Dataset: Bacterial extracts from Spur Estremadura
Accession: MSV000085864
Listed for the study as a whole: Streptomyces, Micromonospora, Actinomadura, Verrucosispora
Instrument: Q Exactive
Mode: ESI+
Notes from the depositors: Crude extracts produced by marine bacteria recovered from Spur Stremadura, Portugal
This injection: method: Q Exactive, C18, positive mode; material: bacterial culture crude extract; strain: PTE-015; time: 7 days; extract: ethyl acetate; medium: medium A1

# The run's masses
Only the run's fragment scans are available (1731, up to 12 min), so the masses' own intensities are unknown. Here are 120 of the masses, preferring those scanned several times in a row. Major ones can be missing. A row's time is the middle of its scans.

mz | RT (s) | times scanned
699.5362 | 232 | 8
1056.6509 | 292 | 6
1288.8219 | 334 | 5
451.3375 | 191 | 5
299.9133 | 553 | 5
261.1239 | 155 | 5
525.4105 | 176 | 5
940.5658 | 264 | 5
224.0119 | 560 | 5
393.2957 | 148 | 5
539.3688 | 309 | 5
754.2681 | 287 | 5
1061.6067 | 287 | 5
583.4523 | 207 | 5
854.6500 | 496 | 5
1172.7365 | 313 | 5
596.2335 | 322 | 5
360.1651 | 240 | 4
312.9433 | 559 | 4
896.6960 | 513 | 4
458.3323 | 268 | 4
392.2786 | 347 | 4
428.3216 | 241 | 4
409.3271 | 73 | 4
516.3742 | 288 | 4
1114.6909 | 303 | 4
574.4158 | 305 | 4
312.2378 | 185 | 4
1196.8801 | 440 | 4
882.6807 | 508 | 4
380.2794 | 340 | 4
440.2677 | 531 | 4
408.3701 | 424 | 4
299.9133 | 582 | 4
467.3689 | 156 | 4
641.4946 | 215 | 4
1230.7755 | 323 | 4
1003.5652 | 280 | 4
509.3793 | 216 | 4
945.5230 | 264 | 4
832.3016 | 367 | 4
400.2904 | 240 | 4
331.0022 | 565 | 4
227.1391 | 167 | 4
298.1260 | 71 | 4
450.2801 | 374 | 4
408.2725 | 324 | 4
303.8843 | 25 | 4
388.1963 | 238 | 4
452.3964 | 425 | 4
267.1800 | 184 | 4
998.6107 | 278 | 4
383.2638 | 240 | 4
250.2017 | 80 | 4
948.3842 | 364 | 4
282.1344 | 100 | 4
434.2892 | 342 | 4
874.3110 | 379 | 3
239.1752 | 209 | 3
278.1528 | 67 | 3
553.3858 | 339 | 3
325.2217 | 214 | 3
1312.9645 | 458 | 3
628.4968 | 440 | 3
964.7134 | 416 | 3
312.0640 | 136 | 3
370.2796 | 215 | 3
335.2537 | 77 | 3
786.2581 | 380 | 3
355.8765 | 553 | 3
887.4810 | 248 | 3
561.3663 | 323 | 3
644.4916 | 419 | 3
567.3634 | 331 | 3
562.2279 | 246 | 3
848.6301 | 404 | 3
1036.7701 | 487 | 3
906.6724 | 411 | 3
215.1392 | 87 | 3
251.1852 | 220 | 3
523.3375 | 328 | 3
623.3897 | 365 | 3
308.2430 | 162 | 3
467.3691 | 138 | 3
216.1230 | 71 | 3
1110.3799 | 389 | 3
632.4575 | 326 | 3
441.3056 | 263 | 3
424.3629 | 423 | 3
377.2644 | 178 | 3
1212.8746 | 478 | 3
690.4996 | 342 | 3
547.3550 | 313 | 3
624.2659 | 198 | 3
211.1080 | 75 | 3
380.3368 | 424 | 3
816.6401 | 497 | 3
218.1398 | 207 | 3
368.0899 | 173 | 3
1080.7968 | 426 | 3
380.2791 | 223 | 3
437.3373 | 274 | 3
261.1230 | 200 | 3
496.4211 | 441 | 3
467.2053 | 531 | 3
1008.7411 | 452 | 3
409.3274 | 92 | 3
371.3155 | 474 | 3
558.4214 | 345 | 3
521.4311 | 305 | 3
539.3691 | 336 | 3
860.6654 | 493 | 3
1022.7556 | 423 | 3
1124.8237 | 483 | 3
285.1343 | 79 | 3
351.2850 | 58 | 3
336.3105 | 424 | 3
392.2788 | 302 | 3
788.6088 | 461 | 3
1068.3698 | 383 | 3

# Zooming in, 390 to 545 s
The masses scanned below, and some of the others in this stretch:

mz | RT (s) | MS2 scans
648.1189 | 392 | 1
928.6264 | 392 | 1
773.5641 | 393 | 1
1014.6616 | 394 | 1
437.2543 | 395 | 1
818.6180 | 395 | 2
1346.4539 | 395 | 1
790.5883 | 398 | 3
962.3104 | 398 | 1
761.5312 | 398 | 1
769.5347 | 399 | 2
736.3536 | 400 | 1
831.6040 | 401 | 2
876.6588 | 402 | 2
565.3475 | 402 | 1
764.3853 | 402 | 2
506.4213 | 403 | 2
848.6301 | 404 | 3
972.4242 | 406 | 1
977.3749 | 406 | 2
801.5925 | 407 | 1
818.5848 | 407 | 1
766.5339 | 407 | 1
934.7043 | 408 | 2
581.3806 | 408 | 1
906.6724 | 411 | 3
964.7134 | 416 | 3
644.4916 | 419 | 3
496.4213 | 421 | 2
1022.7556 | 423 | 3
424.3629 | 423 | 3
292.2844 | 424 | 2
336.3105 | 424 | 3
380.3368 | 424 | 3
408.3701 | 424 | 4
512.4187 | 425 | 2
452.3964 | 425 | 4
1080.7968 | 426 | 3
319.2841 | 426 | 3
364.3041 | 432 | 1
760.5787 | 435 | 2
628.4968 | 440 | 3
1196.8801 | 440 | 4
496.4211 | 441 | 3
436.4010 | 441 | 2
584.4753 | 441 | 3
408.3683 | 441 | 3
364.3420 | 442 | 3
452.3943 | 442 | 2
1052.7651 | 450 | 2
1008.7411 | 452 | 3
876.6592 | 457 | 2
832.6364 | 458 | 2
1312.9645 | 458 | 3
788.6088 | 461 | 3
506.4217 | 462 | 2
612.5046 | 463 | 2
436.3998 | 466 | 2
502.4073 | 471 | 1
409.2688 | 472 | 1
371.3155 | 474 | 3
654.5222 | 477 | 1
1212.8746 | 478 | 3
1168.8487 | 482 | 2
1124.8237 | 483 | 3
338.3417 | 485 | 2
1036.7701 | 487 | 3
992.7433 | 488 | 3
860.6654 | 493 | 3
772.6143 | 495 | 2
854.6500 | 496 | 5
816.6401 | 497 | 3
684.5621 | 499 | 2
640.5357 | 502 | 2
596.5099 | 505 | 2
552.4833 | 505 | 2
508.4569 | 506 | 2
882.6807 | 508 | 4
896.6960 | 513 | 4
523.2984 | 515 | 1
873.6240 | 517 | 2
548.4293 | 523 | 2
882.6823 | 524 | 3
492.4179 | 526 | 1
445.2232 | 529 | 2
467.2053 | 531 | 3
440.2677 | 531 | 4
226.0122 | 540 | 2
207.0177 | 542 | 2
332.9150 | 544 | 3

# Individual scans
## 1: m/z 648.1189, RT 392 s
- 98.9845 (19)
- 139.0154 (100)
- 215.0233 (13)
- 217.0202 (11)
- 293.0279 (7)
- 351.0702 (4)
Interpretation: Ranked ion formulas (unconfirmed): C20H32N3O17P2+, score 0.32. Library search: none.

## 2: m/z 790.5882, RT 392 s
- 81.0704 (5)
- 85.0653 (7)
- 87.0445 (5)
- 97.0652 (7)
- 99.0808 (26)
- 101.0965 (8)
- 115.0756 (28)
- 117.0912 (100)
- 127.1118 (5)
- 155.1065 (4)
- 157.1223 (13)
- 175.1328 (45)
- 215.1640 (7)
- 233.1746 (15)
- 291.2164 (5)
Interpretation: Likely CC(O)COC(C)COC(C)COC(C)COC(C)COC(C)COC(C)COC(C)COC(C)COC(C)COC(C)COC(C)COC(C)CO (C39H80O14, [M+NH4]+). Estimated probability 0.75. Class: Organooxygen compounds.
Candidates for C39H80O14 [M+NH4]+, with the chance of each: CC(O)COC(C)COC(C)COC(C)COC(C)COC(C)COC(C)COC(C)COC(C)COC(C)COC(C)COC(C)COC(C)CO (75%) | not listed (25%)
Peak assignments: m/z 291.2164 C15H31O5+ | m/z 233.1746 C12H25O4+ | m/z 215.1640 C12H23O3+ | m/z 175.1328 C9H19O3+ | m/z 157.1223 C9H17O2+ | m/z 155.1065 C9H15O2+ | m/z 127.1118 C8H15O+ | m/z 117.0912 C6H13O2+ | m/z 115.0756 C6H11O2+ | m/z 101.0965 C6H13O+ | m/z 99.0808 C6H11O+ | m/z 97.0652 C6H9O+ | m/z 87.0445 C4H7O2+ | m/z 85.0653 C5H9O+ | m/z 81.0704 C6H9+

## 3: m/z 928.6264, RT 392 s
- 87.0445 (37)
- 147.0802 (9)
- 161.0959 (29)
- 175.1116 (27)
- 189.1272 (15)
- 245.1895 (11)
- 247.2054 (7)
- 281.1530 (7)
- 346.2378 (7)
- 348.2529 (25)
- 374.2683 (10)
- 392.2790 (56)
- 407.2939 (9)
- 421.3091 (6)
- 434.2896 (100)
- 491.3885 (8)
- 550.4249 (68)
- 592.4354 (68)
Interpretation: Fragments with one fitting formula: 87.0445 C4H7O2+. No confident formula. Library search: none.

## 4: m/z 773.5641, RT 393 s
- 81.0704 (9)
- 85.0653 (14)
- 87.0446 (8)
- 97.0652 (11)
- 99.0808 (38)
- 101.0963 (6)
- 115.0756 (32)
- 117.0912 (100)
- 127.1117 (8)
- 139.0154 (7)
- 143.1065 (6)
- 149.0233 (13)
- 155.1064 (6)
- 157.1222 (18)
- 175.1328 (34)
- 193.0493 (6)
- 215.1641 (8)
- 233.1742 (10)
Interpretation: Appears at about the same time as scan 2, and together they fit one molecule, C39H80O14, as [M+NH4]+ there and [M+H]+ here. [M+H]+ of C39H80O14; best candidate, uncertain: CC(O)COC(C)COC(C)COC(C)COC(C)COC(C)COC(C)COC(C)COC(C)COC(C)COC(C)COC(C)COC(C)CO. Estimated probability 0.60.
Candidates for C39H80O14 [M+H]+, with the chance of each: CC(O)COC(C)COC(C)COC(C)COC(C)COC(C)COC(C)COC(C)COC(C)COC(C)COC(C)COC(C)COC(C)CO (60%) | not listed (40%)
Peak assignments: m/z 233.1742 C12H25O4+ | m/z 215.1641 C12H23O3+ | m/z 193.0493 C10H9O4+ | m/z 175.1328 C9H19O3+ | m/z 157.1222 C9H17O2+ | m/z 155.1064 C9H15O2+ | m/z 149.0233 C8H5O3+ | m/z 143.1065 C8H15O2+ | m/z 127.1117 C8H15O+ | m/z 117.0912 C6H13O2+ | m/z 115.0756 C6H11O2+ | m/z 101.0963 C6H13O+ | m/z 99.0808 C6H11O+ | m/z 97.0652 C6H9O+ | m/z 87.0446 C4H7O2+ | m/z 85.0653 C5H9O+ | m/z 81.0704 C6H9+

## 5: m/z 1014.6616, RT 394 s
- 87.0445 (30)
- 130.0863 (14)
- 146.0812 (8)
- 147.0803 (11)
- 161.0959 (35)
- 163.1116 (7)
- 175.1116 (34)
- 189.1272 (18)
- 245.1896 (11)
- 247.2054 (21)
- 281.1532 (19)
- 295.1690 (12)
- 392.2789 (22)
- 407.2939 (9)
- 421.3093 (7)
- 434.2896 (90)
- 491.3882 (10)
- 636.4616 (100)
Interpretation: Fragments with one fitting formula: 146.0812 C6H12NO3+, 87.0445 C4H7O2+. No confident formula. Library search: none.

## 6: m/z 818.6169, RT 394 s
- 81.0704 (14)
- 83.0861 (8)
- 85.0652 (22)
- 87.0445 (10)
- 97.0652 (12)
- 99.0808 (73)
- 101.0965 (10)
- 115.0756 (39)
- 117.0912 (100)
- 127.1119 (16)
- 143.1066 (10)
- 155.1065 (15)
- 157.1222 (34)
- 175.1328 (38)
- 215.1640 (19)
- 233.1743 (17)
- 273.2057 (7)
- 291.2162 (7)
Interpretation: Ion formula probably C41H88NO14+. Estimated probability 0.59.
Peak assignments: m/z 291.2162 C15H31O5+ | m/z 273.2057 C15H29O4+ | m/z 233.1743 C12H25O4+ | m/z 215.1640 C12H23O3+ | m/z 175.1328 C9H19O3+ | m/z 157.1222 C9H17O2+ | m/z 155.1065 C9H15O2+ | m/z 143.1066 C8H15O2+ | m/z 127.1119 C8H15O+ | m/z 117.0912 C6H13O2+ | m/z 115.0756 C6H11O2+ | m/z 101.0965 C6H13O+ | m/z 99.0808 C6H11O+ | m/z 97.0652 C6H9O+ | m/z 87.0445 C4H7O2+ | m/z 85.0652 C5H9O+ | m/z 83.0861 C6H11+ | m/z 81.0704 C6H9+

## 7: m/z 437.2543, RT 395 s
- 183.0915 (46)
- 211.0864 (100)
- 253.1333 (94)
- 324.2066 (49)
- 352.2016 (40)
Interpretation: Ion formula probably C25H33N4O3+. Estimated probability 0.51.
Peak assignments: m/z 352.2016 C21H26N3O2+ | m/z 324.2066 C20H26N3O+ | m/z 253.1333 C16H17N2O+ | m/z 211.0864 C13H11N2O+ | m/z 183.0915 C12H11N2+

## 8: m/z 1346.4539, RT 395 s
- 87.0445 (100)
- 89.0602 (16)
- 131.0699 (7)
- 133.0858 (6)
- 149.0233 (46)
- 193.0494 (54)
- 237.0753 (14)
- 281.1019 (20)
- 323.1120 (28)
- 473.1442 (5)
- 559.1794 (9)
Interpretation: Fragments with one fitting formula: 89.0602 C4H9O2+, 87.0445 C4H7O2+. No confident formula. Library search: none.

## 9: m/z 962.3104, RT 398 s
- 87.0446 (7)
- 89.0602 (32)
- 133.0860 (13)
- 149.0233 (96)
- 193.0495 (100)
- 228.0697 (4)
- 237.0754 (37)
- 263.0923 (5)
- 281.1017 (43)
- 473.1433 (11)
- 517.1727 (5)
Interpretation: Fragments with one fitting formula: 89.0602 C4H9O2+, 87.0446 C4H7O2+. No confident formula. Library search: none.

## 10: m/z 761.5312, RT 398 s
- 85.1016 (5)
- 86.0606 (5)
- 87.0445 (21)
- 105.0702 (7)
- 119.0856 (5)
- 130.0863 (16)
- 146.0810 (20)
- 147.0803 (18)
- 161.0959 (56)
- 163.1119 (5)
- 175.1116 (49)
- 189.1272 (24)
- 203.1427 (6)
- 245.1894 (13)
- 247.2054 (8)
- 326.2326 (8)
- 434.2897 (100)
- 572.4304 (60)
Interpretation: Fragments with one fitting formula: 146.0810 C6H12NO3+, 119.0856 C9H11+, 105.0702 C8H9+, 87.0445 C4H7O2+, 86.0606 C4H8NO+, 85.1016 C6H13+. No confident formula. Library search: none.

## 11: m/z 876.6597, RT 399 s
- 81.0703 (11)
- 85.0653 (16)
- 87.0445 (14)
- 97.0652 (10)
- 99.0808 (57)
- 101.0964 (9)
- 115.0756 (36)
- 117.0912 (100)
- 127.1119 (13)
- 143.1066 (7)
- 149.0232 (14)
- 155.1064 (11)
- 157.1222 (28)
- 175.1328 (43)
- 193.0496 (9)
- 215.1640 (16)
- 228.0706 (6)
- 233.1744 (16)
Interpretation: C44H94NO15+; most likely C44H90O15 as [M+NH4]+. No structure assigned. Estimated probability 0.82.
Peak assignments: m/z 233.1744 C12H25O4+ | m/z 228.0706 C6H14NO8+ | m/z 215.1640 C12H23O3+ | m/z 193.0496 C10H9O4+ | m/z 175.1328 C9H19O3+ | m/z 157.1222 C9H17O2+ | m/z 155.1064 C9H15O2+ | m/z 149.0232 C8H5O3+ | m/z 143.1066 C8H15O2+ | m/z 127.1119 C8H15O+ | m/z 117.0912 C6H13O2+ | m/z 115.0756 C6H11O2+ | m/z 101.0964 C6H13O+ | m/z 99.0808 C6H11O+ | m/z 97.0652 C6H9O+ | m/z 87.0445 C4H7O2+ | m/z 85.0653 C5H9O+ | m/z 81.0703 C6H9+

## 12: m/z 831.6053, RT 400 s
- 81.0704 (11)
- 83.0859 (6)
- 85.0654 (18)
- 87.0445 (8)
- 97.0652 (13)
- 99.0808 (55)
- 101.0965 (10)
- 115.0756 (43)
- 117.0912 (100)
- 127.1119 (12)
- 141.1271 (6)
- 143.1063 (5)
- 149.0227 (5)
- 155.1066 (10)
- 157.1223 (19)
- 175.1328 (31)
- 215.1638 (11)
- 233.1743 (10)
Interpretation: Likely CC(O)COC(C)COC(C)COC(C)COC(C)COC(C)COC(C)COC(C)COC(C)COC(C)COC(C)COC(C)COC(C)COC(C)CO (C42H86O15, [M+H]+). Estimated probability 0.71.
Candidates for C42H86O15 [M+H]+, with the chance of each: CC(O)COC(C)COC(C)COC(C)COC(C)COC(C)COC(C)COC(C)COC(C)COC(C)COC(C)COC(C)COC(C)COC(C)CO (71%) | OCCCOCCCOCCCOCCCOCCCOCCCOCCCOCCCOCCCOCCCOCCCOCCCOCCCOCCCO (3%) | not listed (26%)
Peak assignments: m/z 233.1743 C12H25O4+ | m/z 215.1638 C12H23O3+ | m/z 175.1328 C9H19O3+ | m/z 157.1223 C9H17O2+ | m/z 155.1066 C9H15O2+ | m/z 149.0227 C8H5O3+ | m/z 143.1063 C8H15O2+ | m/z 141.1271 C9H17O+ | m/z 127.1119 C8H15O+ | m/z 117.0912 C6H13O2+ | m/z 115.0756 C6H11O2+ | m/z 101.0965 C6H13O+ | m/z 99.0808 C6H11O+ | m/z 97.0652 C6H9O+ | m/z 87.0445 C4H7O2+ | m/z 85.0654 C5H9O+ | m/z 83.0859 C6H11+ | m/z 81.0704 C6H9+

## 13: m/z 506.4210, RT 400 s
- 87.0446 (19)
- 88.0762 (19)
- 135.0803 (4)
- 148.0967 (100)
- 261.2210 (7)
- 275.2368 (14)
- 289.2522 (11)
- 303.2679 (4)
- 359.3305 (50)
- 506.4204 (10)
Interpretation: Ranked ion formulas (unconfirmed): C31H56NO4+, score 0.89. Under C31H56NO4+: assigned ions: 359.3305 C25H43O+, 303.2679 C21H35O+, 289.2522 C20H33O+, 275.2368 C19H31O+, 261.2210 C18H29O+, 148.0967 C6H14NO3+, 135.0803 C9H11O+, 88.0762 C4H10NO+, 87.0446 C4H7O2+. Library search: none.

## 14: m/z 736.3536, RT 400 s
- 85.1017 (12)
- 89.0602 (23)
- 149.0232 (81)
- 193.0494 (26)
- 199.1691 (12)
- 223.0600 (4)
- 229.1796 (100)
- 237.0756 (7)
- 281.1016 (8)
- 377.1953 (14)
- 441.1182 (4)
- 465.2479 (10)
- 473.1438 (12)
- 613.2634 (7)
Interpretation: C37H54NO14+; most likely C37H50O14 as [M+NH4]+. No structure assigned. This ion alone may not settle the call. Estimated probability 0.82.
Peak assignments: m/z 473.1438 C24H25O10+ | m/z 465.2479 C25H37O8+ | m/z 377.1953 C21H29O6+ | m/z 281.1016 C14H17O6+ | m/z 237.0756 C12H13O5+ | m/z 229.1796 C13H25O3+ | m/z 223.0600 C11H11O5+ | m/z 199.1691 C12H23O2+ | m/z 193.0494 C10H9O4+ | m/z 149.0232 C8H5O3+ | m/z 89.0602 C4H9O2+ | m/z 85.1017 C6H13+

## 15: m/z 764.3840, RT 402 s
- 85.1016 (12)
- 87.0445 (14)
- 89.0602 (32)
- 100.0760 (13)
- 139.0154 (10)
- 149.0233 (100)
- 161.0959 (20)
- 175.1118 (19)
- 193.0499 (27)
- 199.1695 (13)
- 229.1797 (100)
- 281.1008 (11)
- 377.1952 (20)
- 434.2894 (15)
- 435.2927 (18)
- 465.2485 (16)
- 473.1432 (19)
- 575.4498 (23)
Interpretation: Fragments with one fitting formula: 89.0602 C4H9O2+, 87.0445 C4H7O2+, 85.1016 C6H13+. No confident formula. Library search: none.

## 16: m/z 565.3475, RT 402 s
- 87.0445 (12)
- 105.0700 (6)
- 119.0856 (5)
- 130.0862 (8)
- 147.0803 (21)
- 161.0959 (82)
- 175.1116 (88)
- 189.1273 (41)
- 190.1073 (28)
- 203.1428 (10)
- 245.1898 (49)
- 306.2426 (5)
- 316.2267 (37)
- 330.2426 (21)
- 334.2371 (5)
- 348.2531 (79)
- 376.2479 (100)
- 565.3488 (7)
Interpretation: Fragments with one fitting formula: 119.0856 C9H11+, 105.0700 C8H9+, 87.0445 C4H7O2+. Ranked ion formulas (unconfirmed): C30H49N2O8+, score 0.14. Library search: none.

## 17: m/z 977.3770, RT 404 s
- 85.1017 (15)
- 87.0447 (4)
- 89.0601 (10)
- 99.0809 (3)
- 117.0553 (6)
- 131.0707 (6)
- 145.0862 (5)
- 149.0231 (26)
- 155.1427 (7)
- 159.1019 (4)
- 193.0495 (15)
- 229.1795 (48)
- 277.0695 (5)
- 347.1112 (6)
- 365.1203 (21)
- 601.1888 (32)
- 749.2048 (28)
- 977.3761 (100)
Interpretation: C49H62NaO19+; most likely C49H62O19 as [M+Na]+. No structure assigned. This ion alone may not settle the call. Estimated probability 0.71.
Peak assignments: m/z 977.3761 precursor | m/z 365.1203 C16H22NaO8+ | m/z 229.1795 C13H25O3+ | m/z 193.0495 C10H9O4+ | m/z 159.1019 C8H15O3+ | m/z 155.1427 C10H19O+ | m/z 149.0231 C8H5O3+ | m/z 145.0862 C7H13O3+ | m/z 131.0707 C6H11O3+ | m/z 117.0553 C5H9O3+ | m/z 99.0809 C6H11O+ | m/z 89.0601 C4H9O2+ | m/z 87.0447 C4H7O2+ | m/z 85.1017 C6H13+

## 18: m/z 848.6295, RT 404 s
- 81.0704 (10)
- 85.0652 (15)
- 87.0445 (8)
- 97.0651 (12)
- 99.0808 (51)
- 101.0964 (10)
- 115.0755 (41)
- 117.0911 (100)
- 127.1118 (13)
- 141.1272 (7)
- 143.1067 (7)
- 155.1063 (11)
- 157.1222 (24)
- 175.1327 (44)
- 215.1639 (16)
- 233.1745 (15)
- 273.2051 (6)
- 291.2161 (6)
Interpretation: Appears at about the same time as scan 12, and the two masses fit one molecule, C42H86O15, as [M+H]+ there and [M+NH4]+ here. [M+NH4]+ of C42H86O15; best candidate, uncertain: CC(O)COC(C)COC(C)COC(C)COC(C)COC(C)COC(C)COC(C)COC(C)COC(C)COC(C)COC(C)COC(C)COC(C)CO. Estimated probability 0.54.
Candidates for C42H86O15 [M+NH4]+, with the chance of each: CC(O)COC(C)COC(C)COC(C)COC(C)COC(C)COC(C)COC(C)COC(C)COC(C)COC(C)COC(C)COC(C)COC(C)CO (54%) | OCCCOCCCOCCCOCCCOCCCOCCCOCCCOCCCOCCCOCCCOCCCOCCCOCCCOCCCO (8%) | not listed (38%)
Peak assignments: m/z 291.2161 C15H31O5+ | m/z 273.2051 C15H29O4+ | m/z 233.1745 C12H25O4+ | m/z 215.1639 C12H23O3+ | m/z 175.1327 C9H19O3+ | m/z 157.1222 C9H17O2+ | m/z 155.1063 C9H15O2+ | m/z 143.1067 C8H15O2+ | m/z 141.1272 C9H17O+ | m/z 127.1118 C8H15O+ | m/z 117.0911 C6H13O2+ | m/z 115.0755 C6H11O2+ | m/z 101.0964 C6H13O+ | m/z 99.0808 C6H11O+ | m/z 97.0651 C6H9O+ | m/z 87.0445 C4H7O2+ | m/z 85.0652 C5H9O+ | m/z 81.0704 C6H9+

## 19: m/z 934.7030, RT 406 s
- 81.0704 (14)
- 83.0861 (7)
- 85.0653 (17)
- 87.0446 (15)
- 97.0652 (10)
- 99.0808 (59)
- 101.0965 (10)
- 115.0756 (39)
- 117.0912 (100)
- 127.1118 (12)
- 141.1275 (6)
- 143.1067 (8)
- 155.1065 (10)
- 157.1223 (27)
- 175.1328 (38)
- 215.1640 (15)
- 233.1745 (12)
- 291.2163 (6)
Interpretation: Ion formula probably C47H100NO16+. Estimated probability 0.59.
Peak assignments: m/z 291.2163 C15H31O5+ | m/z 233.1745 C12H25O4+ | m/z 215.1640 C12H23O3+ | m/z 175.1328 C9H19O3+ | m/z 157.1223 C9H17O2+ | m/z 155.1065 C9H15O2+ | m/z 143.1067 C8H15O2+ | m/z 141.1275 C9H17O+ | m/z 127.1118 C8H15O+ | m/z 117.0912 C6H13O2+ | m/z 115.0756 C6H11O2+ | m/z 101.0965 C6H13O+ | m/z 99.0808 C6H11O+ | m/z 97.0652 C6H9O+ | m/z 87.0446 C4H7O2+ | m/z 85.0653 C5H9O+ | m/z 83.0861 C6H11+ | m/z 81.0704 C6H9+

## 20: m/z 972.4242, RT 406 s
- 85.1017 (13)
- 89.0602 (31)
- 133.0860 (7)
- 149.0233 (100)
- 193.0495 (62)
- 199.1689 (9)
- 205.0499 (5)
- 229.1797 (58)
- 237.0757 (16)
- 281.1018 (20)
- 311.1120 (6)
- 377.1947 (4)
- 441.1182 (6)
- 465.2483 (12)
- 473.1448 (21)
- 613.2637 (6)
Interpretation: Elutes with scan 17, and together they fit one molecule, C49H62O19, as [M+Na]+ there and [M+NH4]+ here. That would make the ion C49H66NO19+.
Peak assignments: m/z 613.2637 C33H41O11+ | m/z 473.1448 C24H25O10+ | m/z 465.2483 C25H37O8+ | m/z 441.1182 C23H21O9+ | m/z 377.1947 C21H29O6+ | m/z 311.1120 C15H19O7+ | m/z 281.1018 C14H17O6+ | m/z 237.0757 C12H13O5+ | m/z 229.1797 C13H25O3+ | m/z 205.0499 C11H9O4+ | m/z 199.1689 C12H23O2+ | m/z 193.0495 C10H9O4+ | m/z 149.0233 C8H5O3+ | m/z 133.0860 C6H13O3+ | m/z 89.0602 C4H9O2+ | m/z 85.1017 C6H13+

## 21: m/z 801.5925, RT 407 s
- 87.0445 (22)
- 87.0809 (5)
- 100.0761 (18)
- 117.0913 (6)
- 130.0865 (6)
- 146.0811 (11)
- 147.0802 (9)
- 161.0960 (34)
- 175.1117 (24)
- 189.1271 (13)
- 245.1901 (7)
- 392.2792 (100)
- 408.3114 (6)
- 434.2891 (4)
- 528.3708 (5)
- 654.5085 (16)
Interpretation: Fragments with one fitting formula: 146.0811 C6H12NO3+, 100.0761 C5H10NO+, 87.0809 C5H11O+, 87.0445 C4H7O2+. No confident formula. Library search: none.

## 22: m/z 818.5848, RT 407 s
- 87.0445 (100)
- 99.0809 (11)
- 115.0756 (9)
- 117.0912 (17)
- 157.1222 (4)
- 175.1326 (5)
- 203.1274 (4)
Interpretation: Fragments with one fitting formula: 99.0809 C6H11O+, 87.0445 C4H7O2+. No confident formula. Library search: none.

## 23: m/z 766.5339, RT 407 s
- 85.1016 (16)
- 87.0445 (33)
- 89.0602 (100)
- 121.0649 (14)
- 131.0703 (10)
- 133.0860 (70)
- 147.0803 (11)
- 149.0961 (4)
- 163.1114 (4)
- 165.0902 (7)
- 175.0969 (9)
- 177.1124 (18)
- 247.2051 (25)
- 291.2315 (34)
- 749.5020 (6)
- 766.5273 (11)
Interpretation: Tentatively CCCCCCCCCc1ccc(OCCOCCOCCOCCOCCOCCOCCOCCOCCOCCOCCOCCO)cc1 or a related isomer (C39H72O13, [M+NH4]+). Estimated probability 0.52.
Candidates for C39H72O13 [M+NH4]+, with the chance of each: CCCCCCCCCc1ccc(OCCOCCOCCOCCOCCOCCOCCOCCOCCOCCOCCOCCO)cc1 (33%) | CCCCCCC(C)(C)c1ccc(OCCOCCOCCOCCOCCOCCOCCOCCOCCOCCOCCOCCO)cc1 (4%) | not listed (63%)
Peak assignments: m/z 766.5273 precursor | m/z 749.5020 C39H73O13+ | m/z 291.2315 C19H31O2+ | m/z 247.2051 C17H27O+ | m/z 177.1124 C8H17O4+ | m/z 175.0969 C8H15O4+ | m/z 165.0902 C10H13O2+ | m/z 163.1114 C11H15O+ | m/z 149.0961 C10H13O+ | m/z 147.0803 C10H11O+ | m/z 133.0860 C6H13O3+ | m/z 131.0703 C6H11O3+ | m/z 121.0649 C8H9O+ | m/z 89.0602 C4H9O2+ | m/z 87.0445 C4H7O2+ | m/z 85.1016 C6H13+

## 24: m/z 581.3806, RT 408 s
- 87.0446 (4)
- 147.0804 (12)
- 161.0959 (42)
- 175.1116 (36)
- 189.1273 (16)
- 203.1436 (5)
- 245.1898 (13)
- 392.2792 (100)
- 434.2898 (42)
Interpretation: Ranked ion formulas (unconfirmed): C29H58O9P+, score 0.34; C31H53N2O8+, score 0.09. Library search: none.

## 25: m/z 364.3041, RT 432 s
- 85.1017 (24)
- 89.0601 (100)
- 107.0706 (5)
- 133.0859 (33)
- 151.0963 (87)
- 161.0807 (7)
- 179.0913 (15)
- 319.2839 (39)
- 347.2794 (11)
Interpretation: Tentatively 2-[2-(2-dodecoxyethoxy)ethoxy]ethyl formate, CCCCCCCCCCCCOCCOCCOCCOC=O or a related isomer (C19H38O5, [M+NH4]+). Estimated probability 0.60.
Peak assignments: m/z 347.2794 C19H39O5+ | m/z 319.2839 C18H39O4+ | m/z 179.0913 C7H15O5+ | m/z 161.0807 C7H13O4+ | m/z 151.0963 C6H15O4+ | m/z 107.0706 C4H11O3+ | m/z 85.1017 C6H13+

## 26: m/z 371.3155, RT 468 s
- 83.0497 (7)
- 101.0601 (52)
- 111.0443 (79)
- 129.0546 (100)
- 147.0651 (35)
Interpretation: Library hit: Di(2-ethylhexyl) adipate; C22H42O4; [M+H]+; CCCCC(CC)COC(=O)CCCCC(=O)OCC(CC)CCCC.
Peak assignments: m/z 147.0651 C6H11O4+ | m/z 129.0546 C6H9O3+ | m/z 111.0443 C6H7O2+ | m/z 101.0601 C5H9O2+ | m/z 83.0497 C5H7O+

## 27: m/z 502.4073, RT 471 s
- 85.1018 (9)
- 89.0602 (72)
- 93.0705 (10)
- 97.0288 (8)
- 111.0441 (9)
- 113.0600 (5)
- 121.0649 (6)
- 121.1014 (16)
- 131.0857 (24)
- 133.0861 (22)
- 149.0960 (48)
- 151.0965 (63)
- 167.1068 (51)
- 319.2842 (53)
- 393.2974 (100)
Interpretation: C28H56NO6+; most likely C28H52O6 as [M+NH4]+. No structure assigned. Estimated probability 0.76.
Peak assignments: m/z 319.2842 C18H39O4+ | m/z 167.1068 C10H15O2+ | m/z 151.0965 C6H15O4+ | m/z 149.0960 C10H13O+ | m/z 131.0857 C10H11+ | m/z 121.1014 C9H13+ | m/z 121.0649 C8H9O+ | m/z 113.0600 C6H9O2+ | m/z 111.0441 C6H7O2+ | m/z 97.0288 C5H5O2+ | m/z 93.0705 C7H9+ | m/z 85.1018 C6H13+

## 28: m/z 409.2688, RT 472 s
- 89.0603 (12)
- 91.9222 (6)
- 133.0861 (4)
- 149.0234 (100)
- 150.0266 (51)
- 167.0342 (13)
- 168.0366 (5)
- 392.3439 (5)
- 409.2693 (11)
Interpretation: Elutes with scan 26, and together they fit one molecule, C22H42O4, as [M+H]+ there and [M+K]+ here. Without that clue: Fragments with one fitting formula: 89.0603 C4H9O2+. Ranked ion formulas (unconfirmed): C22H37N2O5+, score 0.16. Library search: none.

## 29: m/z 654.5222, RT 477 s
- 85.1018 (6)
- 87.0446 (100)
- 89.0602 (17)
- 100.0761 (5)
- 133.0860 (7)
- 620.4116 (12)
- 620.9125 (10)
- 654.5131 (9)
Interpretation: Fragments with one fitting formula: 89.0602 C4H9O2+, 87.0446 C4H7O2+, 85.1018 C6H13+. Ranked ion formulas (unconfirmed): C38H73NO5P+, score 0.10. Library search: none.

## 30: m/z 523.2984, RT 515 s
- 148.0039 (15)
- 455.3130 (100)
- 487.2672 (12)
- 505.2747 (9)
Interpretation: Ranked ion formulas (unconfirmed): C25H44N2NaO8+, score 0.18. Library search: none.

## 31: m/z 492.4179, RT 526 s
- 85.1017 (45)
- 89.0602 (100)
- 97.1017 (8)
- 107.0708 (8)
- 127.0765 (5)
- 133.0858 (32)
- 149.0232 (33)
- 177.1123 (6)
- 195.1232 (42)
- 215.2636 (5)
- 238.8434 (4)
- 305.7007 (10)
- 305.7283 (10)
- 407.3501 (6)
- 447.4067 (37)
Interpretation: Fragments with one fitting formula: 107.0708 C4H11O3+, 97.1017 C7H13+, 89.0602 C4H9O2+, 85.1017 C6H13+. No confident formula. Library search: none.

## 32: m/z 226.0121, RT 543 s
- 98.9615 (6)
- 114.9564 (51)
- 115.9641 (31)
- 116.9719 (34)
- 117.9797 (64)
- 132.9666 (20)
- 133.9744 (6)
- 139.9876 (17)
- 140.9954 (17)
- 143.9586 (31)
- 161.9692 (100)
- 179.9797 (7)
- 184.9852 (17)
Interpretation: Likely inorganic or metal-containing ion. Estimated probability 0.80.

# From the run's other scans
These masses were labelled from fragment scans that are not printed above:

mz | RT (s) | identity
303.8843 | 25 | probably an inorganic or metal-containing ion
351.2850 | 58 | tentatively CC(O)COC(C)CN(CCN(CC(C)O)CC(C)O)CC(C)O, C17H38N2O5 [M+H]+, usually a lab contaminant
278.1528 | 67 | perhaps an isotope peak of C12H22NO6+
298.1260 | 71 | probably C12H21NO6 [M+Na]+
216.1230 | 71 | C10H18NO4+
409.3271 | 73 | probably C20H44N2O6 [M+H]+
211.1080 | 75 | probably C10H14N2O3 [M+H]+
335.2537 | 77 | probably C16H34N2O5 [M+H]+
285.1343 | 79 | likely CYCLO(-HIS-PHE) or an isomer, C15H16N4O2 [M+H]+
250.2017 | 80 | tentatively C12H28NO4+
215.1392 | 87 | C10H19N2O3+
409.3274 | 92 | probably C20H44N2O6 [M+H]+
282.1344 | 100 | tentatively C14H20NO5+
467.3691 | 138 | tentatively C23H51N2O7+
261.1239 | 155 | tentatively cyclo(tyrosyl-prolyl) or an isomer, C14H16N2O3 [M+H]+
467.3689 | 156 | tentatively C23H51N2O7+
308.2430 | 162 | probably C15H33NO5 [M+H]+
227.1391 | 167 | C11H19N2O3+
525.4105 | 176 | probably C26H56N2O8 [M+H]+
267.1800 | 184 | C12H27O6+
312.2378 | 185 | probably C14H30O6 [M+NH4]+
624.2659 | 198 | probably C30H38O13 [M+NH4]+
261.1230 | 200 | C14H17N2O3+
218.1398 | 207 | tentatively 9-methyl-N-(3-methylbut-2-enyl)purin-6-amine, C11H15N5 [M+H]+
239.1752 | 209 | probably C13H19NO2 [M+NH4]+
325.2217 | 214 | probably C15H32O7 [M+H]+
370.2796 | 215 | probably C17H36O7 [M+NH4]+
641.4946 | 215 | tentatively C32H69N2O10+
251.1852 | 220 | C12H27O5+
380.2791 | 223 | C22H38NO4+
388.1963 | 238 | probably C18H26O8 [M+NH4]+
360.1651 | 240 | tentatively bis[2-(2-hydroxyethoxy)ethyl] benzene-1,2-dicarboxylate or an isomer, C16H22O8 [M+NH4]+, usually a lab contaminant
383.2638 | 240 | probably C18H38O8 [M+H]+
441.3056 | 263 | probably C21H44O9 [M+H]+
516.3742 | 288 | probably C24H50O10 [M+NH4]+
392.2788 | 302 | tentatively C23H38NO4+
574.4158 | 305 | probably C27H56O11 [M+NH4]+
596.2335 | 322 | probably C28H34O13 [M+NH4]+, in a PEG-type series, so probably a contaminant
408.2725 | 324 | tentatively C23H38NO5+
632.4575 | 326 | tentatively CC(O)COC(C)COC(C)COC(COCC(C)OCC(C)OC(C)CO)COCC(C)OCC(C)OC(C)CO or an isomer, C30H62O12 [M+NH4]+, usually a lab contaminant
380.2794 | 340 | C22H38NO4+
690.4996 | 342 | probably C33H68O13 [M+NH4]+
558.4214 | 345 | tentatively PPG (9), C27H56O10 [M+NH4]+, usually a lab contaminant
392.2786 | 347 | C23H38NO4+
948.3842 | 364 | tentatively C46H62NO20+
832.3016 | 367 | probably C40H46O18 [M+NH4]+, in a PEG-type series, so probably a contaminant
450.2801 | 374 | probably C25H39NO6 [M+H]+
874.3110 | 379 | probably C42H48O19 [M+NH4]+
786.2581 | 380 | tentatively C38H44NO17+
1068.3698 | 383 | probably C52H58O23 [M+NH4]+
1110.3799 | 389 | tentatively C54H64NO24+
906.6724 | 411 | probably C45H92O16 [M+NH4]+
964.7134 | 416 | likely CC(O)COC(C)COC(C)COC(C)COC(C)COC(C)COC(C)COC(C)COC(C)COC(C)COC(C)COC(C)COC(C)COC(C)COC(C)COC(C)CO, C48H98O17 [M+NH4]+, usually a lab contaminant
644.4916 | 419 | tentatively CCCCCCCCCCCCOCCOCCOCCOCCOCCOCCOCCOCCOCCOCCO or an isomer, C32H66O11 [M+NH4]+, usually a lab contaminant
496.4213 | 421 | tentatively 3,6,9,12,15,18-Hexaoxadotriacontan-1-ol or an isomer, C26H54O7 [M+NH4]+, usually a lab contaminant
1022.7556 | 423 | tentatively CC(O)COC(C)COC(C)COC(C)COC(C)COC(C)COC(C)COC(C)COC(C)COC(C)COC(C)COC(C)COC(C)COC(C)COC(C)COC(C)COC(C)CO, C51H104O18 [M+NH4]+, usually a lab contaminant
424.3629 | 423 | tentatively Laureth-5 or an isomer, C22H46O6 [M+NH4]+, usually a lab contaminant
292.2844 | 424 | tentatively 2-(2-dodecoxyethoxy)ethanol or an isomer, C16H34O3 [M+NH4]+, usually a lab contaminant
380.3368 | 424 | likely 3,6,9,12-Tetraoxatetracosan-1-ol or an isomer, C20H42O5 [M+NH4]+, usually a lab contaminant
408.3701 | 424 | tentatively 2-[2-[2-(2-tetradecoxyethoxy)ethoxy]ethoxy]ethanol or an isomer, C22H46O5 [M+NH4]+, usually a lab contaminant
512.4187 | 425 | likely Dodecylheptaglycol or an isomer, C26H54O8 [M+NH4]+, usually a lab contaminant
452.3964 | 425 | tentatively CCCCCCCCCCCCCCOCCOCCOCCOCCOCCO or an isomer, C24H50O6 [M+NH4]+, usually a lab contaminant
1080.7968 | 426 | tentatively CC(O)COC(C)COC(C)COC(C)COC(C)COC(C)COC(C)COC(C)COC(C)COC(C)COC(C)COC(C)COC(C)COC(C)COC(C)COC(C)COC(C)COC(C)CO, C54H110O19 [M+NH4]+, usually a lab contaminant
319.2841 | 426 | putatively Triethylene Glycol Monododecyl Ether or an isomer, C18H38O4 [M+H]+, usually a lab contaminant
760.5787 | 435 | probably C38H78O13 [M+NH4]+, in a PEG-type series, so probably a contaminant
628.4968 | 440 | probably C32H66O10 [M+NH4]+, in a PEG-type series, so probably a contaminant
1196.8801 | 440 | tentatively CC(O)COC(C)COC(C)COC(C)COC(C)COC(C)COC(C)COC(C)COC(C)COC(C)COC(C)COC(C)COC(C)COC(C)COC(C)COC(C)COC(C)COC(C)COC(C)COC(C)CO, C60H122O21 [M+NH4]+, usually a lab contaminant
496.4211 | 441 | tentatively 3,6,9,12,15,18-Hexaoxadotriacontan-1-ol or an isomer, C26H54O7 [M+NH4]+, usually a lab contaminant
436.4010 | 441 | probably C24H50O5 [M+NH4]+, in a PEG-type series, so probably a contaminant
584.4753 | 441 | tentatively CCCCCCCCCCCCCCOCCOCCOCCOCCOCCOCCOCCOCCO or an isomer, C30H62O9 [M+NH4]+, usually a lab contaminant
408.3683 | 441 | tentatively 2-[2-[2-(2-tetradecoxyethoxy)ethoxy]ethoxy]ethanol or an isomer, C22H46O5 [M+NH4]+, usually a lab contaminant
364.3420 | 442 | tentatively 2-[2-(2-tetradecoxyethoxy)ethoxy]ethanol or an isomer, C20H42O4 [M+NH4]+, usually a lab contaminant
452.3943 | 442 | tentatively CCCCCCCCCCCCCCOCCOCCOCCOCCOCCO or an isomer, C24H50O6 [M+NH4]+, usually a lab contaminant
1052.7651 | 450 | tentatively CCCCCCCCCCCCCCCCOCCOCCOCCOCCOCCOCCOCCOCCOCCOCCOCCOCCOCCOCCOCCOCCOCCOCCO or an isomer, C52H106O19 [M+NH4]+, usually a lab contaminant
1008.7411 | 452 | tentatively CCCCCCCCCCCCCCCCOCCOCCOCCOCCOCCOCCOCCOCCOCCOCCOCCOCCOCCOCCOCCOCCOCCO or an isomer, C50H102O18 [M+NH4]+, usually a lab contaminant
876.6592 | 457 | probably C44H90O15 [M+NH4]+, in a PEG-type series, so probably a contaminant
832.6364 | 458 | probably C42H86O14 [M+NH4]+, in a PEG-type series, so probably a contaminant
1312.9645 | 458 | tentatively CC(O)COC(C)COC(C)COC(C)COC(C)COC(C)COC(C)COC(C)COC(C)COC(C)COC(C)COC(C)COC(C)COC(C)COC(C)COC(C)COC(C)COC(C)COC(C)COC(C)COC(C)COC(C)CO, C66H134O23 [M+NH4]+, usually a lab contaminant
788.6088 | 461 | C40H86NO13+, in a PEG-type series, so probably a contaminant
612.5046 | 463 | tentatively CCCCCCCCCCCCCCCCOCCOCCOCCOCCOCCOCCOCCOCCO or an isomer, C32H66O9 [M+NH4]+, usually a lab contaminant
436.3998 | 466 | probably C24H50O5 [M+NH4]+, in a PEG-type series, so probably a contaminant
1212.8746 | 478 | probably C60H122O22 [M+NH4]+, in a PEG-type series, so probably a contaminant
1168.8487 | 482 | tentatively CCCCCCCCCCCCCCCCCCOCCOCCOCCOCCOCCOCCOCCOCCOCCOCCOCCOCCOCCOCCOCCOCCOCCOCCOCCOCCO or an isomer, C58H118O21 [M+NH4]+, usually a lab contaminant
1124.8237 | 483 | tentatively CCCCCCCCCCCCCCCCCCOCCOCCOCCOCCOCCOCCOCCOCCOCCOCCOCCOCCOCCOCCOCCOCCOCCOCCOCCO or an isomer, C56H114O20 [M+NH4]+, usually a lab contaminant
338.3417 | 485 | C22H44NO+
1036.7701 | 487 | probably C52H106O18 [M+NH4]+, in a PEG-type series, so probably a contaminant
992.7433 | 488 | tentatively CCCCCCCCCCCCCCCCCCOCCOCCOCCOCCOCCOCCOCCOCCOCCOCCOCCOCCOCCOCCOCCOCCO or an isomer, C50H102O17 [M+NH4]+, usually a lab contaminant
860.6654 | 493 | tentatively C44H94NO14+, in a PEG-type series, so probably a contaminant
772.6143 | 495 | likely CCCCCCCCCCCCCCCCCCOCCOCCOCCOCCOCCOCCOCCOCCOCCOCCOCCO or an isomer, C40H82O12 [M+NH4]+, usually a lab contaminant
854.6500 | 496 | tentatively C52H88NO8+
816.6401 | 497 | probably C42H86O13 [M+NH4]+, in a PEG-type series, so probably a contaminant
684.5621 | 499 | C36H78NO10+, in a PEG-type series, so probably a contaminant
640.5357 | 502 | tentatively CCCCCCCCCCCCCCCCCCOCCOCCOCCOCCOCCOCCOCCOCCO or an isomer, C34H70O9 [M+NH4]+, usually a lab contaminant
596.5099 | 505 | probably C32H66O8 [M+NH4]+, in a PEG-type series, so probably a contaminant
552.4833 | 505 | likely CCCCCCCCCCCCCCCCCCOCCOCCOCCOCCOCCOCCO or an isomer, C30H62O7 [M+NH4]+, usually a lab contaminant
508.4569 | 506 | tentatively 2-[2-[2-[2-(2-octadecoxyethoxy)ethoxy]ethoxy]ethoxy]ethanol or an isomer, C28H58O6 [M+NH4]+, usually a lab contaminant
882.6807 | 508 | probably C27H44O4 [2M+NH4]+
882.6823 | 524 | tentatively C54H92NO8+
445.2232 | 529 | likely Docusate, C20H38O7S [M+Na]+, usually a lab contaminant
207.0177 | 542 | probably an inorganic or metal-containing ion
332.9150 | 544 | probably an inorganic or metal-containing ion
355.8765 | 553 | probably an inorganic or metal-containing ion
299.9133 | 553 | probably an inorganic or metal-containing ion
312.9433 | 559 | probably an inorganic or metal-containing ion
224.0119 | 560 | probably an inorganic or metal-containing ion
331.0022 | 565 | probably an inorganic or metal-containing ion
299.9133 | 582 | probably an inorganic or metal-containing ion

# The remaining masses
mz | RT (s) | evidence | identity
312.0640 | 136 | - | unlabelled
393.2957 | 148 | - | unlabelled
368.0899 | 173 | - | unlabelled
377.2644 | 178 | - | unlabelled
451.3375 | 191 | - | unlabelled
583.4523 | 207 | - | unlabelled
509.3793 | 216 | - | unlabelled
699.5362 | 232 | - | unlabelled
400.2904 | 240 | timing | probably [M+NH4]+ of the molecule that gives 383.2638 (C18H38O8)
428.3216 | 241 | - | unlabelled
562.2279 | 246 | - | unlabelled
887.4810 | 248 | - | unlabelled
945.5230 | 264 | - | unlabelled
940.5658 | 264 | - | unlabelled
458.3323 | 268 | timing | probably [M+NH4]+ of the molecule that gives 441.3056 (C21H44O9)
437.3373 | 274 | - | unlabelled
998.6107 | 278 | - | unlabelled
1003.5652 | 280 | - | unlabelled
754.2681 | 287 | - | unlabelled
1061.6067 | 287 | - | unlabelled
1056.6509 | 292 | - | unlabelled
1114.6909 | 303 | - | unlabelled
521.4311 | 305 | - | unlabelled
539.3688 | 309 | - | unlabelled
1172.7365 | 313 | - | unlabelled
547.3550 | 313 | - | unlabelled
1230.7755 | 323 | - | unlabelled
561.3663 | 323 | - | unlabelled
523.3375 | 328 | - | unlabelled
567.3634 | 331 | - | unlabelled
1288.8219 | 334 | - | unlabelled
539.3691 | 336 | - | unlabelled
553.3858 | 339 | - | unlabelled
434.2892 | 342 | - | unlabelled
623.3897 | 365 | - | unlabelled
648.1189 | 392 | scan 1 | unlabelled
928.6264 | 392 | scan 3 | unlabelled
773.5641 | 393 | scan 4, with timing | probably [M+H]+ of the molecule that gives 790.5883 (C39H80O14), usually a lab contaminant
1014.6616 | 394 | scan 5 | unlabelled
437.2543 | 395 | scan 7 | tentatively C25H33N4O3+
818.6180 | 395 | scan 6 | tentatively C41H88NO14+
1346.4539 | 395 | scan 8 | unlabelled
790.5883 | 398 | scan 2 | likely CC(O)COC(C)COC(C)COC(C)COC(C)COC(C)COC(C)COC(C)COC(C)COC(C)COC(C)COC(C)COC(C)CO, C39H80O14 [M+NH4]+, usually a lab contaminant
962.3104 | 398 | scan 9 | unlabelled
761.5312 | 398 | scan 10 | unlabelled
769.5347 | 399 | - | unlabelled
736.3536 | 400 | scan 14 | probably C37H50O14 [M+NH4]+
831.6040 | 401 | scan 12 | likely CC(O)COC(C)COC(C)COC(C)COC(C)COC(C)COC(C)COC(C)COC(C)COC(C)COC(C)COC(C)COC(C)COC(C)CO, C42H86O15 [M+H]+, usually a lab contaminant
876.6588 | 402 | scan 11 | probably C44H90O15 [M+NH4]+
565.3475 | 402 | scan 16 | unlabelled
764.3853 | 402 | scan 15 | unlabelled
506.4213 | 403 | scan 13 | unlabelled
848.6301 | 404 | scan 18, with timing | probably [M+NH4]+ of the molecule that gives 831.6040 (C42H86O15), usually a lab contaminant
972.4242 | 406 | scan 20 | probably C49H62O19 [M+NH4]+
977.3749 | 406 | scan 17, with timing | probably [M+Na]+ of the molecule that gives 972.4242 (C49H62O19)
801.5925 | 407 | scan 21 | unlabelled
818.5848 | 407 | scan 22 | unlabelled
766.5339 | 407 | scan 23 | tentatively CCCCCCCCCc1ccc(OCCOCCOCCOCCOCCOCCOCCOCCOCCOCCOCCOCCO)cc1 or an isomer, C39H72O13 [M+NH4]+, usually a lab contaminant
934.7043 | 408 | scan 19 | tentatively C47H100NO16+
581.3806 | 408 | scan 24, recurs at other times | unlabelled (perhaps background, or a peak's tail)
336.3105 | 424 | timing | probably [M+NH4]+ of the molecule that gives 319.2841 (putatively Triethylene Glycol Monododecyl Ether or an isomer), usually a lab contaminant
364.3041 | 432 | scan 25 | tentatively 2-[2-(2-dodecoxyethoxy)ethoxy]ethyl formate or an isomer, C19H38O5 [M+NH4]+, usually a lab contaminant
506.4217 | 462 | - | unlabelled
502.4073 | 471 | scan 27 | probably C28H52O6 [M+NH4]+
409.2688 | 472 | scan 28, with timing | probably [M+K]+ of the molecule that gives 371.3155 (putatively Di(2-ethylhexyl) adipate), usually a lab contaminant
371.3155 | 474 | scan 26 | putatively Di(2-ethylhexyl) adipate, C22H42O4 [M+H]+, usually a lab contaminant
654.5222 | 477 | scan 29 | unlabelled
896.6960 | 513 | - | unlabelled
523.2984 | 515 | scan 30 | unlabelled
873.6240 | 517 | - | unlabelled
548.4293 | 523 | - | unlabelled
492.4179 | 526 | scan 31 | unlabelled
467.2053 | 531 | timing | probably [M+2Na-H]+ of the molecule that gives 445.2232 (likely Docusate), usually a lab contaminant
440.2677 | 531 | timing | probably [M+NH4]+ of the molecule that gives 445.2232 (likely Docusate), usually a lab contaminant
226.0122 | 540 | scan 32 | probably an inorganic or metal-containing ion

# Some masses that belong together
- At 240 s, 2 masses probably come from one molecule, C18H38O8: 383.2638 [M+H]+ and 400.2904 [M+NH4]+.
- At 263 s, 2 masses probably come from one molecule, C21H44O9: 441.3056 [M+H]+ and 458.3323 [M+NH4]+.
- At 398 s, 2 masses probably come from one molecule, likely CC(O)COC(C)COC(C)COC(C)COC(C)COC(C)COC(C)COC(C)COC(C)COC(C)COC(C)COC(C)COC(C)CO (C39H80O14), usually a lab contaminant: 790.5883 [M+NH4]+ and 773.5641 [M+H]+.
- At 401 s, 2 masses probably come from one molecule, likely CC(O)COC(C)COC(C)COC(C)COC(C)COC(C)COC(C)COC(C)COC(C)COC(C)COC(C)COC(C)COC(C)COC(C)CO (C42H86O15), usually a lab contaminant: 831.6040 [M+H]+ and 848.6301 [M+NH4]+.
- At 406 s, 2 masses probably come from one molecule, C49H62O19: 972.4242 [M+NH4]+ and 977.3749 [M+Na]+.
- At 426 s, 2 masses probably come from one molecule, putatively Triethylene Glycol Monododecyl Ether or an isomer (C18H38O4), usually a lab contaminant: 319.2841 [M+H]+ and 336.3105 [M+NH4]+.
- At 474 s, 2 masses probably come from one molecule, putatively Di(2-ethylhexyl) adipate (C22H42O4), usually a lab contaminant: 371.3155 [M+H]+ and 409.2688 [M+K]+.
- At 529 s, 3 masses probably come from one molecule, likely Docusate (C20H38O7S), usually a lab contaminant: 445.2232 [M+Na]+, 440.2677 [M+NH4]+ and 467.2053 [M+2Na-H]+.